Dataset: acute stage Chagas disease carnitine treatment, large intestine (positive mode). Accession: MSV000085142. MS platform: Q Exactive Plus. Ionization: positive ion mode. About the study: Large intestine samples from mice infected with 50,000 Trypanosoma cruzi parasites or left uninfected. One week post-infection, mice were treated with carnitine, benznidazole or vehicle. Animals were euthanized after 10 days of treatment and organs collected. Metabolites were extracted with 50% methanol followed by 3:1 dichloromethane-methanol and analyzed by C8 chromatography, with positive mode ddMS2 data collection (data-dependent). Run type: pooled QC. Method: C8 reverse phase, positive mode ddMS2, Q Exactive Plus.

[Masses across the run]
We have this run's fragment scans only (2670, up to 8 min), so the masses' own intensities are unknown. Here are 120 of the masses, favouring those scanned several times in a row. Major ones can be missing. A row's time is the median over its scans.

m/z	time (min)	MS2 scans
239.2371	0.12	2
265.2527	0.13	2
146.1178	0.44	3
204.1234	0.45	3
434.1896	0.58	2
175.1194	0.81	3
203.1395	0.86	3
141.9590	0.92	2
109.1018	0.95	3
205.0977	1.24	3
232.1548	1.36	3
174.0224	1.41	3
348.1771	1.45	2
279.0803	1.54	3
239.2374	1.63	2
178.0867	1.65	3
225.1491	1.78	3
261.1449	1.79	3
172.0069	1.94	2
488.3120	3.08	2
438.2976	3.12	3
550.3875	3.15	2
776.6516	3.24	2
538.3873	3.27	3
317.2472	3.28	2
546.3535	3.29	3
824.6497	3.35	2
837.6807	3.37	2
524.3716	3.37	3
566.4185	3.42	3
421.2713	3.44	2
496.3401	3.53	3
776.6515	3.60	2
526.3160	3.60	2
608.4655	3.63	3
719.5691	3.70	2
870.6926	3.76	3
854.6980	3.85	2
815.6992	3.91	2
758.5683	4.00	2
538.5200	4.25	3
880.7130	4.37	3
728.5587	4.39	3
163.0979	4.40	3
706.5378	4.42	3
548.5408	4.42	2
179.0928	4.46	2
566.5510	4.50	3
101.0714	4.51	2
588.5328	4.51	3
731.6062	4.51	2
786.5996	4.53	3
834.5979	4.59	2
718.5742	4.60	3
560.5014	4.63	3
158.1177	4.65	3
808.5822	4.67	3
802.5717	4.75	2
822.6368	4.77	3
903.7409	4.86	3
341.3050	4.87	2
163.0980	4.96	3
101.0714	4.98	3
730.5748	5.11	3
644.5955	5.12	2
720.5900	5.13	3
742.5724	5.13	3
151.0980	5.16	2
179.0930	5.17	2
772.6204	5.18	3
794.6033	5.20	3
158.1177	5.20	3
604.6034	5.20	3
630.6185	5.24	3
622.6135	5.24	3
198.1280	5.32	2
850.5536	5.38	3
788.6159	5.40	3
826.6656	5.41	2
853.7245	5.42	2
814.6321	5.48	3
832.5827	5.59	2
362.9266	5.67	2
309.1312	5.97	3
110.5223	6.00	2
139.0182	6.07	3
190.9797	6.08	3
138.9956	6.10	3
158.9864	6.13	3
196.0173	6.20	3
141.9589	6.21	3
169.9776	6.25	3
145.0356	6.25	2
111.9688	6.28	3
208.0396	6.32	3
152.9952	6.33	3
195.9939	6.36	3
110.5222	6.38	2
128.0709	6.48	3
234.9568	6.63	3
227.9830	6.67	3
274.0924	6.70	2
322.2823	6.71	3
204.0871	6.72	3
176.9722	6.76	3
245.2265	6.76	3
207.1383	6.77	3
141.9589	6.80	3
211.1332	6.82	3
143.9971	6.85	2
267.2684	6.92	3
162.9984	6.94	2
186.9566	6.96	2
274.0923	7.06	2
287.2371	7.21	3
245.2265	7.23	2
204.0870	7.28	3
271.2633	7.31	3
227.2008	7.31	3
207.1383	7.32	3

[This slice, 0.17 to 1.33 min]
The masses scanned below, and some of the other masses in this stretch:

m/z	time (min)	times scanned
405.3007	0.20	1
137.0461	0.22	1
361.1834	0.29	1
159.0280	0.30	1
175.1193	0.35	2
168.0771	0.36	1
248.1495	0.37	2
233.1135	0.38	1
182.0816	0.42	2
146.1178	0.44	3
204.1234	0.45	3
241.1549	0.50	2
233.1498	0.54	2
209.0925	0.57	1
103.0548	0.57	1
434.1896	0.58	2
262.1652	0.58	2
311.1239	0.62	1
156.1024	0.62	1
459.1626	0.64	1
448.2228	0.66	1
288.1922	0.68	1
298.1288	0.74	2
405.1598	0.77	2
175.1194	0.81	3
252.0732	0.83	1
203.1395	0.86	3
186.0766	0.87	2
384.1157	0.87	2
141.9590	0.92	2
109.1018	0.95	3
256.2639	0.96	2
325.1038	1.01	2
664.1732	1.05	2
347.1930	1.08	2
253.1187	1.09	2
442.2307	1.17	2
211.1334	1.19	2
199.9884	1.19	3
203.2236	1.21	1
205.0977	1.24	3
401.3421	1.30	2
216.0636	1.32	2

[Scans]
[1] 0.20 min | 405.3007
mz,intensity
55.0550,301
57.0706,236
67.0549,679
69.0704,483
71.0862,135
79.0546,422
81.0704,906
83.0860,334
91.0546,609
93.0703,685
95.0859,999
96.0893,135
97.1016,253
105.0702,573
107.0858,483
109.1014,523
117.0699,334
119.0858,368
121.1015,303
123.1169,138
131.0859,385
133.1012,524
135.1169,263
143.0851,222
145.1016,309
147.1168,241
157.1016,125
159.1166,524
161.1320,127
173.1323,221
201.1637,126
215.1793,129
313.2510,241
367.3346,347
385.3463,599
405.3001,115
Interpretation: Ion C25H41O4+, likely [M+H]+ of C25H40O4; structure open. Confidence 0.88. Likely class: Glycerolipids.
Peaks:
55.0550: C4H7+
57.0706: C4H9+
67.0549: C5H7+
69.0704: C5H9+
71.0862: C5H11+
79.0546: C6H7+
81.0704: C6H9+
83.0860: C6H11+
91.0546: C7H7+
93.0703: C7H9+
95.0859: C7H11+
97.1016: C7H13+
105.0702: C8H9+
107.0858: C8H11+
109.1014: C8H13+
117.0699: C9H9+
119.0858: C9H11+
121.1015: C9H13+
123.1169: C9H15+
131.0859: C10H11+
133.1012: C10H13+
135.1169: C10H15+
143.0851: C11H11+
145.1016: C11H13+
147.1168: C11H15+
157.1016: C12H13+
159.1166: C12H15+
161.1320: C12H17+
173.1323: C13H17+
201.1637: C15H21+
215.1793: C16H23+ (C9H18O4 lost)
405.3001: C25H41O4+ (precursor)

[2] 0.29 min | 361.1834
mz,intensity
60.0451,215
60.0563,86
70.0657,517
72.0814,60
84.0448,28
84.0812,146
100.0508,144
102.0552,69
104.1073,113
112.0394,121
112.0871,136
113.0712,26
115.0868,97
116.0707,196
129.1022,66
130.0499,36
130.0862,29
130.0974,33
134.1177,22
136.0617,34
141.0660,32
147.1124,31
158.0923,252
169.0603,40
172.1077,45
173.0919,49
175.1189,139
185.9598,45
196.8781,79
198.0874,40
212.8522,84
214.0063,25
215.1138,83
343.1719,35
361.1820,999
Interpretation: Ion C13H25N6O6+, likely [M+H]+ of C13H24N6O6; structure open. Confidence 0.98. Likely class: Polypeptides.
Peaks:
60.0451: C2H6NO+
70.0657: C4H8N+
72.0814: C4H10N+
84.0448: C4H6NO+
84.0812: C5H10N+
100.0508: C3H6N3O+
102.0552: C4H8NO2+
104.1073: C5H14NO+
112.0394: C5H6NO2+
112.0871: C5H10N3+
113.0712: C5H9N2O+
115.0868: C5H11N2O+
116.0707: C5H10NO2+
129.1022: C6H13N2O+
130.0499: C5H8NO3+
130.0862: C6H12NO2+
130.0974: C5H12N3O+
134.1177: C6H16NO2+
141.0660: C6H9N2O2+
147.1124: C6H15N2O2+
158.0923: C6H12N3O2+
169.0603: C7H9N2O3+ (C6H16N4O3 lost)
172.1077: C7H14N3O2+ (C6H11N3O4 lost)
173.0919: C7H13N2O3+ (C6H12N4O3 lost)
175.1189: C6H15N4O2+ (C7H10N2O4 lost)
198.0874: C8H12N3O3+ (C5H13N3O3 lost)
215.1138: C8H15N4O3+ (C5H10N2O3 lost)
343.1719: C13H23N6O5+ (H2O lost)
361.1820: C13H25N6O6+ (precursor)

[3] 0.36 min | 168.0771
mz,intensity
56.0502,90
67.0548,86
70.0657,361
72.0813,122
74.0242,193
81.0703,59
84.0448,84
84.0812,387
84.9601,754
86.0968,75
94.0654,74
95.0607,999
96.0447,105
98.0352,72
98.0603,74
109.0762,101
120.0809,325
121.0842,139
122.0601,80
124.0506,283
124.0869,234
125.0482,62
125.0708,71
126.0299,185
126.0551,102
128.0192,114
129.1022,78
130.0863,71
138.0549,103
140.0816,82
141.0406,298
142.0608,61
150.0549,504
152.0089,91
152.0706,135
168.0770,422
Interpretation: C7H9N3O2, seen as [M+H]+; assigned to Spinacine, O=C(O)C1Cc2[nH]cnc2CN1. Confidence 0.92.
Possible structures for C7H9N3O2 [M+H]+ (probability):
Spinacine, O=C(O)C1Cc2[nH]cnc2CN1 (92%)
something else (8%)
Peaks:
56.0502: C3H6N+ (C4H4N2O2 lost)
67.0548: C5H7+ (C2H3N3O2 lost)
70.0657: C4H8N+ (C3H2N2O2 lost)
72.0813: C4H10N+ (C3N2O2 lost)
74.0242: C2H4NO2+ (C5H6N2 lost)
81.0703: C6H9+ (CHN3O2 lost)
84.0448: C4H6NO+ (C3H4N2O lost)
84.0812: C5H10N+ (C2N2O2 lost)
94.0654: C6H8N+ (CH2N2O2 lost)
95.0607: C5H7N2+ (C2H3NO2 lost)
96.0447: C5H6NO+ (C2H4N2O lost)
98.0352: C3H4N3O+ (C4H6O lost)
98.0603: C5H8NO+ (C2H2N2O lost)
109.0762: C6H9N2+ (CHNO2 lost)
124.0506: C5H6N3O+ (C2H4O lost)
124.0869: C6H10N3+ (CO2 lost)
125.0708: C6H9N2O+ (HNCO lost)
126.0299: C4H4N3O2+ (C3H6 lost)
126.0551: C6H8NO2+ (CH2N2 lost)
140.0816: C6H10N3O+ (CO lost)
142.0608: C5H8N3O2+ (C2H2 lost)
168.0770: C7H10N3O2+ (precursor)

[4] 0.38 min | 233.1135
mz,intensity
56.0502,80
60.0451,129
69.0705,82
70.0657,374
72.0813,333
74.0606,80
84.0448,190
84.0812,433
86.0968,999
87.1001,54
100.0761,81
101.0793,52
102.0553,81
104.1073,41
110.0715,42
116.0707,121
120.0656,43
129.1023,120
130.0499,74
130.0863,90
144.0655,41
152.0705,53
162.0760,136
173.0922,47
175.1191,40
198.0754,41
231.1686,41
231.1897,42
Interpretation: Ion C9H17N2O5+, likely [M+H]+ of C9H16N2O5; structure open. Confidence 0.91.
Peaks:
56.0502: C3H6N+ (C6H11NO5 lost)
60.0451: C2H6NO+ (C7H11NO4 lost)
69.0705: C5H9+ (C4H8N2O5 lost)
70.0657: C4H8N+ (C5H9NO5 lost)
72.0813: C4H10N+ (C5H7NO5 lost)
74.0606: C3H8NO+ (C6H9NO4 lost)
84.0448: C4H6NO+ (C5H11NO4 lost)
84.0812: C5H10N+ (C4H7NO5 lost)
86.0968: C5H12N+ (C4H5NO5 lost)
100.0761: C5H10NO+ (C4H7NO4 lost)
102.0553: C4H8NO2+ (C5H9NO3 lost)
104.1073: C5H14NO+ (C4H3NO4 lost)
116.0707: C5H10NO2+ (C4H7NO3 lost)
120.0656: C4H10NO3+ (C5H7NO2 lost)
129.1023: C6H13N2O+ (C3H4O4 lost)
130.0499: C5H8NO3+ (C4H9NO2 lost)
130.0863: C6H12NO2+ (C3H5NO3 lost)
144.0655: C6H10NO3+ (C3H7NO2 lost)
152.0705: C8H10NO2+
162.0760: C6H12NO4+ (C3H5NO lost)
173.0922: C7H13N2O3+ (C2H4O2 lost)

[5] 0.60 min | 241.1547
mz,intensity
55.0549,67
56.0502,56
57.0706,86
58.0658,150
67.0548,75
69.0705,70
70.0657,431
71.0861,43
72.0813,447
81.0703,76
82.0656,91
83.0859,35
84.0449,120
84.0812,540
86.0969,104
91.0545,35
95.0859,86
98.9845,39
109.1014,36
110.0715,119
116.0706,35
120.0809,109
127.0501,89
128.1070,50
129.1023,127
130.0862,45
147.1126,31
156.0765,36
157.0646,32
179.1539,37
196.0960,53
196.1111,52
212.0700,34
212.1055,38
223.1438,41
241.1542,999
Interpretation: The ion is C12H21N2O3+. Confidence 0.96.
Peaks:
55.0549: C4H7+ (C8H14N2O3 lost)
56.0502: C3H6N+ (C9H15NO3 lost)
57.0706: C4H9+ (C8H12N2O3 lost)
58.0658: C3H8N+ (C9H13NO3 lost)
67.0548: C5H7+ (C7H14N2O3 lost)
69.0705: C5H9+ (C7H12N2O3 lost)
70.0657: C4H8N+ (C8H13NO3 lost)
71.0861: C5H11+ (C7H10N2O3 lost)
72.0813: C4H10N+ (C8H11NO3 lost)
81.0703: C6H9+ (C6H12N2O3 lost)
82.0656: C5H8N+ (C7H13NO3 lost)
83.0859: C6H11+ (C6H10N2O3 lost)
84.0449: C4H6NO+ (C8H15NO2 lost)
84.0812: C5H10N+ (C7H11NO3 lost)
86.0969: C5H12N+ (C7H9NO3 lost)
91.0545: C7H7+ (C5H14N2O3 lost)
95.0859: C7H11+ (C5H10N2O3 lost)
109.1014: C8H13+ (C4H8N2O3 lost)
116.0706: C5H10NO2+ (C7H11NO lost)
120.0809: C8H10N+ (C4H11NO3 lost)
127.0501: C5H7N2O2+ (C7H14O lost)
128.1070: C7H14NO+ (C5H7NO2 lost)
129.1023: C6H13N2O+ (C6H8O2 lost)
130.0862: C6H12NO2+ (C6H9NO lost)
147.1126: C6H15N2O2+ (C6H6O lost)
179.1539: C11H19N2+ (CH2O3 lost)
223.1438: C12H19N2O2+ (H2O lost)
241.1542: C12H21N2O3+ (precursor)

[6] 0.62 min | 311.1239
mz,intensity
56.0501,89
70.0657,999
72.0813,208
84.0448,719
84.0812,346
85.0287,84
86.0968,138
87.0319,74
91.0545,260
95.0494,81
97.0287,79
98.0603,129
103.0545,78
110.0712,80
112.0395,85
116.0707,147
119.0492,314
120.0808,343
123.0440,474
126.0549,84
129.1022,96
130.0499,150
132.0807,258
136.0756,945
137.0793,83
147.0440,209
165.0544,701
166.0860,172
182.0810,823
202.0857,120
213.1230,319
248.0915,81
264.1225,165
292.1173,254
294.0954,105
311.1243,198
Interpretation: C14H18N2O6, seen as [M+H]+; assigned to Glutamyltyrosine, NC(CCC(=O)NC(Cc1ccc(O)cc1)C(=O)O)C(=O)O. Confidence 0.91. Likely class: Carboxylic acids and derivatives.
Possible structures for C14H18N2O6 [M+H]+ (probability):
Glutamyltyrosine, NC(CCC(=O)NC(Cc1ccc(O)cc1)C(=O)O)C(=O)O (91%)
something else (9%)
Peaks:
56.0501: C3H6N+
70.0657: C4H8N+
72.0813: C4H10N+
84.0448: C4H6NO+
84.0812: C5H10N+
85.0287: C4H5O2+
86.0968: C5H12N+
91.0545: C7H7+ benzyl/tropylium
95.0494: C6H7O+ (*c1ccc(O)cc1)
97.0287: C5H5O2+
98.0603: C5H8NO+
103.0545: C8H7+
112.0395: C5H6NO2+ (C9H13NO4 lost)
116.0707: C5H10NO2+ (C9H9NO4 lost)
119.0492: C8H7O+ (C6H12N2O5 lost)
120.0808: C8H10N+ phenylalanine immonium
123.0440: C7H7O2+ (C7H12N2O4 lost)
126.0549: C6H8NO2+ (C8H11NO4 lost)
129.1022: C6H13N2O+ (C8H6O5 lost)
130.0499: C5H8NO3+ (*C(=O)CCC(N)C(=O)O)
132.0807: C9H10N+ (C5H9NO6 lost)
136.0756: C8H10NO+ tyrosine immonium
147.0440: C9H7O2+ (C5H12N2O4 lost)
165.0544: C9H9O3+ (*C(Cc1ccc(O)cc1)C(=O)O)
166.0860: C9H12NO2+ (C5H7NO4 lost)
182.0810: C9H12NO3+ (*NC(Cc1ccc(O)cc1)C(=O)O)
202.0857: C12H12NO2+ (C2H7NO4 lost)
213.1230: C10H17N2O3+ (C4H2O3 lost)
248.0915: C13H14NO4+ (CH5NO2 lost)
311.1243: C14H19N2O6+ (precursor)

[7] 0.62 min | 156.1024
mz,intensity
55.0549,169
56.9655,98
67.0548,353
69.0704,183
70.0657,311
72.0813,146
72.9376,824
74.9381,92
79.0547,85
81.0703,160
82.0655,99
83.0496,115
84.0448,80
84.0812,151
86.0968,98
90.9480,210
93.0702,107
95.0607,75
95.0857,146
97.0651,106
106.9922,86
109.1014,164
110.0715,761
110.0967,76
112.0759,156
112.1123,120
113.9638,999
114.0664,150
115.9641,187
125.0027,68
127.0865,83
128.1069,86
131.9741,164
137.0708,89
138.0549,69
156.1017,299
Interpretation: Best ion formula, uncertain: C8H14NO2+. This spectrum alone may not be enough to confirm it.

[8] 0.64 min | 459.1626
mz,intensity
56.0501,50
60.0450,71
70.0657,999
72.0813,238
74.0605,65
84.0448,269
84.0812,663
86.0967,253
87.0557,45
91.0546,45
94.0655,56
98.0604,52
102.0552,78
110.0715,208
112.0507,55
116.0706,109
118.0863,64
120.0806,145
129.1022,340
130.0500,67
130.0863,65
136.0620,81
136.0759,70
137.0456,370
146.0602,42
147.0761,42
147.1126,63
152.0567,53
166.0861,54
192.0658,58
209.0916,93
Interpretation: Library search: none. Formula candidates: C19H27N2O11+, score 0.25. Small ions: 147.1126 C6H15N2O2+, 130.0500 C5H8NO3+, 120.0806 C8H10N+, 118.0863 C5H12NO2+, 116.0706 C5H10NO2+, 112.0507 C4H6N3O+, 110.0715 C5H8N3+, 102.0552 C4H8NO2+, 98.0604 C5H8NO+, 94.0655 C6H8N+, 86.0967 C5H12N+, 84.0812 C5H10N+, 84.0448 C4H6NO+, 74.0605 C3H8NO+, 72.0813 C4H10N+, 70.0657 C4H8N+, 60.0450 C2H6NO+. Often a marker: 110.0715 (histidine immonium), 86.0967 (leucine or isoleucine immonium), 84.0812 (lysine or pipecolate immonium); isomers are possible.

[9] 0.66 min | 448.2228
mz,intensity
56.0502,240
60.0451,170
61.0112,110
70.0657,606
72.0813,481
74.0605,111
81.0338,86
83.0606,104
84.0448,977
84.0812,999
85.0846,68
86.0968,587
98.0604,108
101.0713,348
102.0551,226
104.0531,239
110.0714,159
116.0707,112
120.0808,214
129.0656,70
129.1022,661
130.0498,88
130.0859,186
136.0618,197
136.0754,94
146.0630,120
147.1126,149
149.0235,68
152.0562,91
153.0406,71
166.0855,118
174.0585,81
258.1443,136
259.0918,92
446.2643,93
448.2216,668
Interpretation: Ion C18H34N5O6S+, likely [M+H]+ of C18H33N5O6S; structure open. Confidence 0.91. Likely class: Polypeptides.
Possible structures for C18H33N5O6S [M+H]+ (probability):
CSCCC(NC(C)=O)C(=O)NC(CCC(N)=O)C(=O)NC(CCCCN)C(=O)O (in silico) (19%)
something else (81%)
Peaks:
56.0502: C3H6N+
60.0451: C2H6NO+
61.0112: C2H5S+
70.0657: C4H8N+
72.0813: C4H10N+
74.0605: C3H8NO+
81.0338: C5H5O+
83.0606: C4H7N2+
84.0448: C4H6NO+
84.0812: C5H10N+
86.0968: C5H12N+
98.0604: C5H8NO+
101.0713: C4H9N2O+
102.0551: C4H8NO2+
104.0531: C4H10NS+
110.0714: C5H8N3+
116.0707: C5H10NO2+
120.0808: C8H10N+
129.0656: C5H9N2O2+
129.1022: C6H13N2O+
130.0498: C5H8NO3+
130.0859: C6H12NO2+
136.0618: C5H6N5+
136.0754: C8H10NO+
146.0630: C6H12NOS+
147.1126: C6H15N2O2+
149.0235: C8H5O3+
166.0855: C7H10N4O+•
174.0585: C7H12NO2S+
448.2216: C18H34N5O6S+ (precursor)

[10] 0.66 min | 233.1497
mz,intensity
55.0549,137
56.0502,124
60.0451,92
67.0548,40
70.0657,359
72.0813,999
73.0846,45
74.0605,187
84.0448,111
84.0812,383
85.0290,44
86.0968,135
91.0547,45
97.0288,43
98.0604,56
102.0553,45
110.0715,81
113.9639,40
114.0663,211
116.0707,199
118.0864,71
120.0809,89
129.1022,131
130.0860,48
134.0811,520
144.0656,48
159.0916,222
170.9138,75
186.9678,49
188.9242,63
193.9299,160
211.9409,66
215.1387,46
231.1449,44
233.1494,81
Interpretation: The ion is C10H21N2O4+. Confidence 1.00.
Peaks:
55.0549: C4H7+ (C6H14N2O4 lost)
56.0502: C3H6N+ (C7H15NO4 lost)
60.0451: C2H6NO+ (C8H15NO3 lost)
67.0548: C5H7+ (C5H14N2O4 lost)
70.0657: C4H8N+ (C6H13NO4 lost)
72.0813: C4H10N+ (C6H11NO4 lost)
74.0605: C3H8NO+ (C7H13NO3 lost)
84.0448: C4H6NO+ (C6H15NO3 lost)
84.0812: C5H10N+ (C5H11NO4 lost)
85.0290: C4H5O2+ (C6H16N2O2 lost)
86.0968: C5H12N+ (C5H9NO4 lost)
91.0547: C7H7+
97.0288: C5H5O2+
98.0604: C5H8NO+ (C5H13NO3 lost)
102.0553: C4H8NO2+ (C6H13NO2 lost)
116.0707: C5H10NO2+ (C5H11NO2 lost)
118.0864: C5H12NO2+ (C5H9NO2 lost)
120.0809: C8H10N+
129.1022: C6H13N2O+ (C4H8O3 lost)
130.0860: C6H12NO2+ (C4H9NO2 lost)
134.0811: C5H12NO3+ (C5H9NO lost)
144.0656: C6H10NO3+ (C4H11NO lost)
215.1387: C10H19N2O3+ (H2O lost)

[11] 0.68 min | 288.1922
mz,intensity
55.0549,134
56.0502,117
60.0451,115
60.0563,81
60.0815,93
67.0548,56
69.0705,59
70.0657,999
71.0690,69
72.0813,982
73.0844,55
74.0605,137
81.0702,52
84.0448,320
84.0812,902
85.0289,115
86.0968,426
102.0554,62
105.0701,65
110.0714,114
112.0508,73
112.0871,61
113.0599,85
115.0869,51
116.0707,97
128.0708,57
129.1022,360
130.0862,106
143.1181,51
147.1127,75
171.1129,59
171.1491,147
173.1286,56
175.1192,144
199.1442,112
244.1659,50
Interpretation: Ion C13H26N3O4+, likely [M+H]+ of C13H25N3O4; structure open. Confidence 0.89.
Peaks:
55.0549: C4H7+
56.0502: C3H6N+
60.0451: C2H6NO+
60.0815: C3H10N+
67.0548: C5H7+
69.0705: C5H9+
70.0657: C4H8N+
72.0813: C4H10N+
74.0605: C3H8NO+
81.0702: C6H9+
84.0448: C4H6NO+
84.0812: C5H10N+
85.0289: C4H5O2+
86.0968: C5H12N+
102.0554: C4H8NO2+ (C9H18N2O2 lost)
105.0701: C8H9+
110.0714: C5H8N3+ (C8H18O4 lost)
112.0508: C4H6N3O+ (C9H20O3 lost)
112.0871: C5H10N3+ (C8H16O4 lost)
113.0599: C6H9O2+ (C7H17N3O2 lost)
115.0869: C5H11N2O+ (C8H15NO3 lost)
116.0707: C5H10NO2+ (C8H16N2O2 lost)
128.0708: C6H10NO2+ (C7H16N2O2 lost)
129.1022: C6H13N2O+ (C7H13NO3 lost)
130.0862: C6H12NO2+ (C7H14N2O2 lost)
143.1181: C7H15N2O+ (C6H11NO3 lost)
147.1127: C6H15N2O2+ (C7H11NO2 lost)
171.1129: C8H15N2O2+ (C5H11NO2 lost)
171.1491: C9H19N2O+ (C4H7NO3 lost)
173.1286: C8H17N2O2+ (C5H9NO2 lost)
199.1442: C10H19N2O2+ (C3H7NO2 lost)
244.1659: C11H22N3O3+ (C2H4O lost)

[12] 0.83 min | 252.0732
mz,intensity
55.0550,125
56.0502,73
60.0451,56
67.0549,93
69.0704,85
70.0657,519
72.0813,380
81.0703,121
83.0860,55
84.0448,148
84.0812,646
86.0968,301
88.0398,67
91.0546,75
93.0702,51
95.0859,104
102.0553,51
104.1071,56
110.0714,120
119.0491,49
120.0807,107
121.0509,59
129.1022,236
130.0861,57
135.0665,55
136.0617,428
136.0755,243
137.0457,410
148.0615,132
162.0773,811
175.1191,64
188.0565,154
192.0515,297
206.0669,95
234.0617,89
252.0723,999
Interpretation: The ion is C9H10N5O4+. Confidence 0.95.
Peaks:
55.0550: C4H7+ (C5H3N5O4 lost)
56.0502: C3H6N+ (C6H4N4O4 lost)
60.0451: C2H6NO+ (C7H4N4O3 lost)
67.0549: C5H7+ (C4H3N5O4 lost)
81.0703: C6H9+ (C3HN5O4 lost)
84.0448: C4H6NO+ (C5H4N4O3 lost)
88.0398: C3H6NO2+ (C6H4N4O2 lost)
110.0714: C5H8N3+ (C4H2N2O4 lost)
121.0509: C5H5N4+ (C4H5NO4 lost)
135.0665: C6H7N4+ (C3H3NO4 lost)
137.0457: C5H5N4O+ (C4H5NO3 lost)
162.0773: C7H8N5+ (C2H2O4 lost)
188.0565: C8H6N5O+ (CH2O2 + H2O lost)
192.0515: C7H6N5O2+ (C2H4O2 lost)
206.0669: C8H8N5O2+ (CH2O2 lost)
234.0617: C9H8N5O3+ (H2O lost)
252.0723: C9H10N5O4+ (precursor)

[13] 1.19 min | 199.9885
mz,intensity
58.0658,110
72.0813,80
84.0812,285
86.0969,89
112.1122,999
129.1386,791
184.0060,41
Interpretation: Likely inorganic or metal-containing ion. A better scan would help confirm this. Confidence 0.78.

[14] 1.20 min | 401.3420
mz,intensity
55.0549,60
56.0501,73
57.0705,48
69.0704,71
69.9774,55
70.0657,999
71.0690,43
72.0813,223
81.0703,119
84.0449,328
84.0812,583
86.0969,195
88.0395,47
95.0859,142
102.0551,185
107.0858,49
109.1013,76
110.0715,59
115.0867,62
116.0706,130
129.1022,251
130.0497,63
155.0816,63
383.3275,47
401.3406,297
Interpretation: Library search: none. Formula: undetermined. Small ions: 130.0497 C5H8NO3+, 116.0706 C5H10NO2+, 115.0867 C5H11N2O+, 110.0715 C5H8N3+, 109.1013 C8H13+, 102.0551 C4H8NO2+, 95.0859 C7H11+, 86.0969 C5H12N+, 84.0812 C5H10N+, 84.0449 C4H6NO+, 81.0703 C6H9+, 72.0813 C4H10N+, 70.0657 C4H8N+, 69.0704 C5H9+, 56.0501 C3H6N+, 55.0549 C4H7+. Often a marker: 86.0969 (leucine or isoleucine immonium), 84.0812 (lysine or pipecolate immonium), 84.0449 (glutamate or glutamine fragment); isomers are possible.

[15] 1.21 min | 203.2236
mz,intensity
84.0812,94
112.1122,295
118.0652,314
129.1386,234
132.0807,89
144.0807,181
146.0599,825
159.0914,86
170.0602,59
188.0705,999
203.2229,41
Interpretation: The ion is C10H27N4+. Some main peaks are unassigned, so the spectrum may be mixed.

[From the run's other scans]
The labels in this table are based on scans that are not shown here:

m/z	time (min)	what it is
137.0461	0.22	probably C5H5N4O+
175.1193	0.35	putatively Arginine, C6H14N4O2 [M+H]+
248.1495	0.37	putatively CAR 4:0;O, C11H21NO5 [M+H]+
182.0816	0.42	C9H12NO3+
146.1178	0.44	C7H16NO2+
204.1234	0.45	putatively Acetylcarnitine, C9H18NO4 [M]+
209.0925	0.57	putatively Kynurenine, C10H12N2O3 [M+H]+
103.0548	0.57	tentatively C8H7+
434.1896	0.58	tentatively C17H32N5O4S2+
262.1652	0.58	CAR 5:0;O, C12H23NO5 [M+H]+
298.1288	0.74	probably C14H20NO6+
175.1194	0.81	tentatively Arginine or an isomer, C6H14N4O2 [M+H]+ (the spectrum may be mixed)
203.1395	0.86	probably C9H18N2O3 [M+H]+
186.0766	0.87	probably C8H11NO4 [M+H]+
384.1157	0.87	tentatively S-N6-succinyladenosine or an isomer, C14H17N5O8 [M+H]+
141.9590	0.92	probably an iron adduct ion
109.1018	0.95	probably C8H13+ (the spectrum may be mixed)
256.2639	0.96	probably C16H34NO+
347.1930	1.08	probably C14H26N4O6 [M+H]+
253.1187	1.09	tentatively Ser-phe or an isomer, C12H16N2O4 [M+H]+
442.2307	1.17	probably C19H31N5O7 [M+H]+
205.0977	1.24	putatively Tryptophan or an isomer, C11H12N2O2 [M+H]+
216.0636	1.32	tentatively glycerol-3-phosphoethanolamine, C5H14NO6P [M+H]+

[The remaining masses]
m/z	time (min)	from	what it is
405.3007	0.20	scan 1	probably C25H40O4 [M+H]+
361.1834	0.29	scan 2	probably C13H24N6O6 [M+H]+
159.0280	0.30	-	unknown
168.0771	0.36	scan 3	Spinacine, C7H9N3O2 [M+H]+
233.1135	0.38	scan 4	probably C9H16N2O5 [M+H]+
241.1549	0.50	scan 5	C12H21N2O3+
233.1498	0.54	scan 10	C10H21N2O4+
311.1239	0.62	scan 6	Glutamyltyrosine, C14H18N2O6 [M+H]+
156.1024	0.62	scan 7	tentatively C8H14NO2+
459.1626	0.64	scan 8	unknown
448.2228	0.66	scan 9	probably C18H33N5O6S [M+H]+
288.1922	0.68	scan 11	probably C13H25N3O4 [M+H]+
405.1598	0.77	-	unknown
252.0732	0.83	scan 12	C9H10N5O4+
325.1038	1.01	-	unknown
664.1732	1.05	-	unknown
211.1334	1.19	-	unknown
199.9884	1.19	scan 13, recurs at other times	probably an inorganic or metal-containing ion (perhaps background, or a peak's tail)
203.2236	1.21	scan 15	probably C10H27N4+ (the spectrum may be mixed)
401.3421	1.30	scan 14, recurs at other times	unknown (perhaps background, or a peak's tail)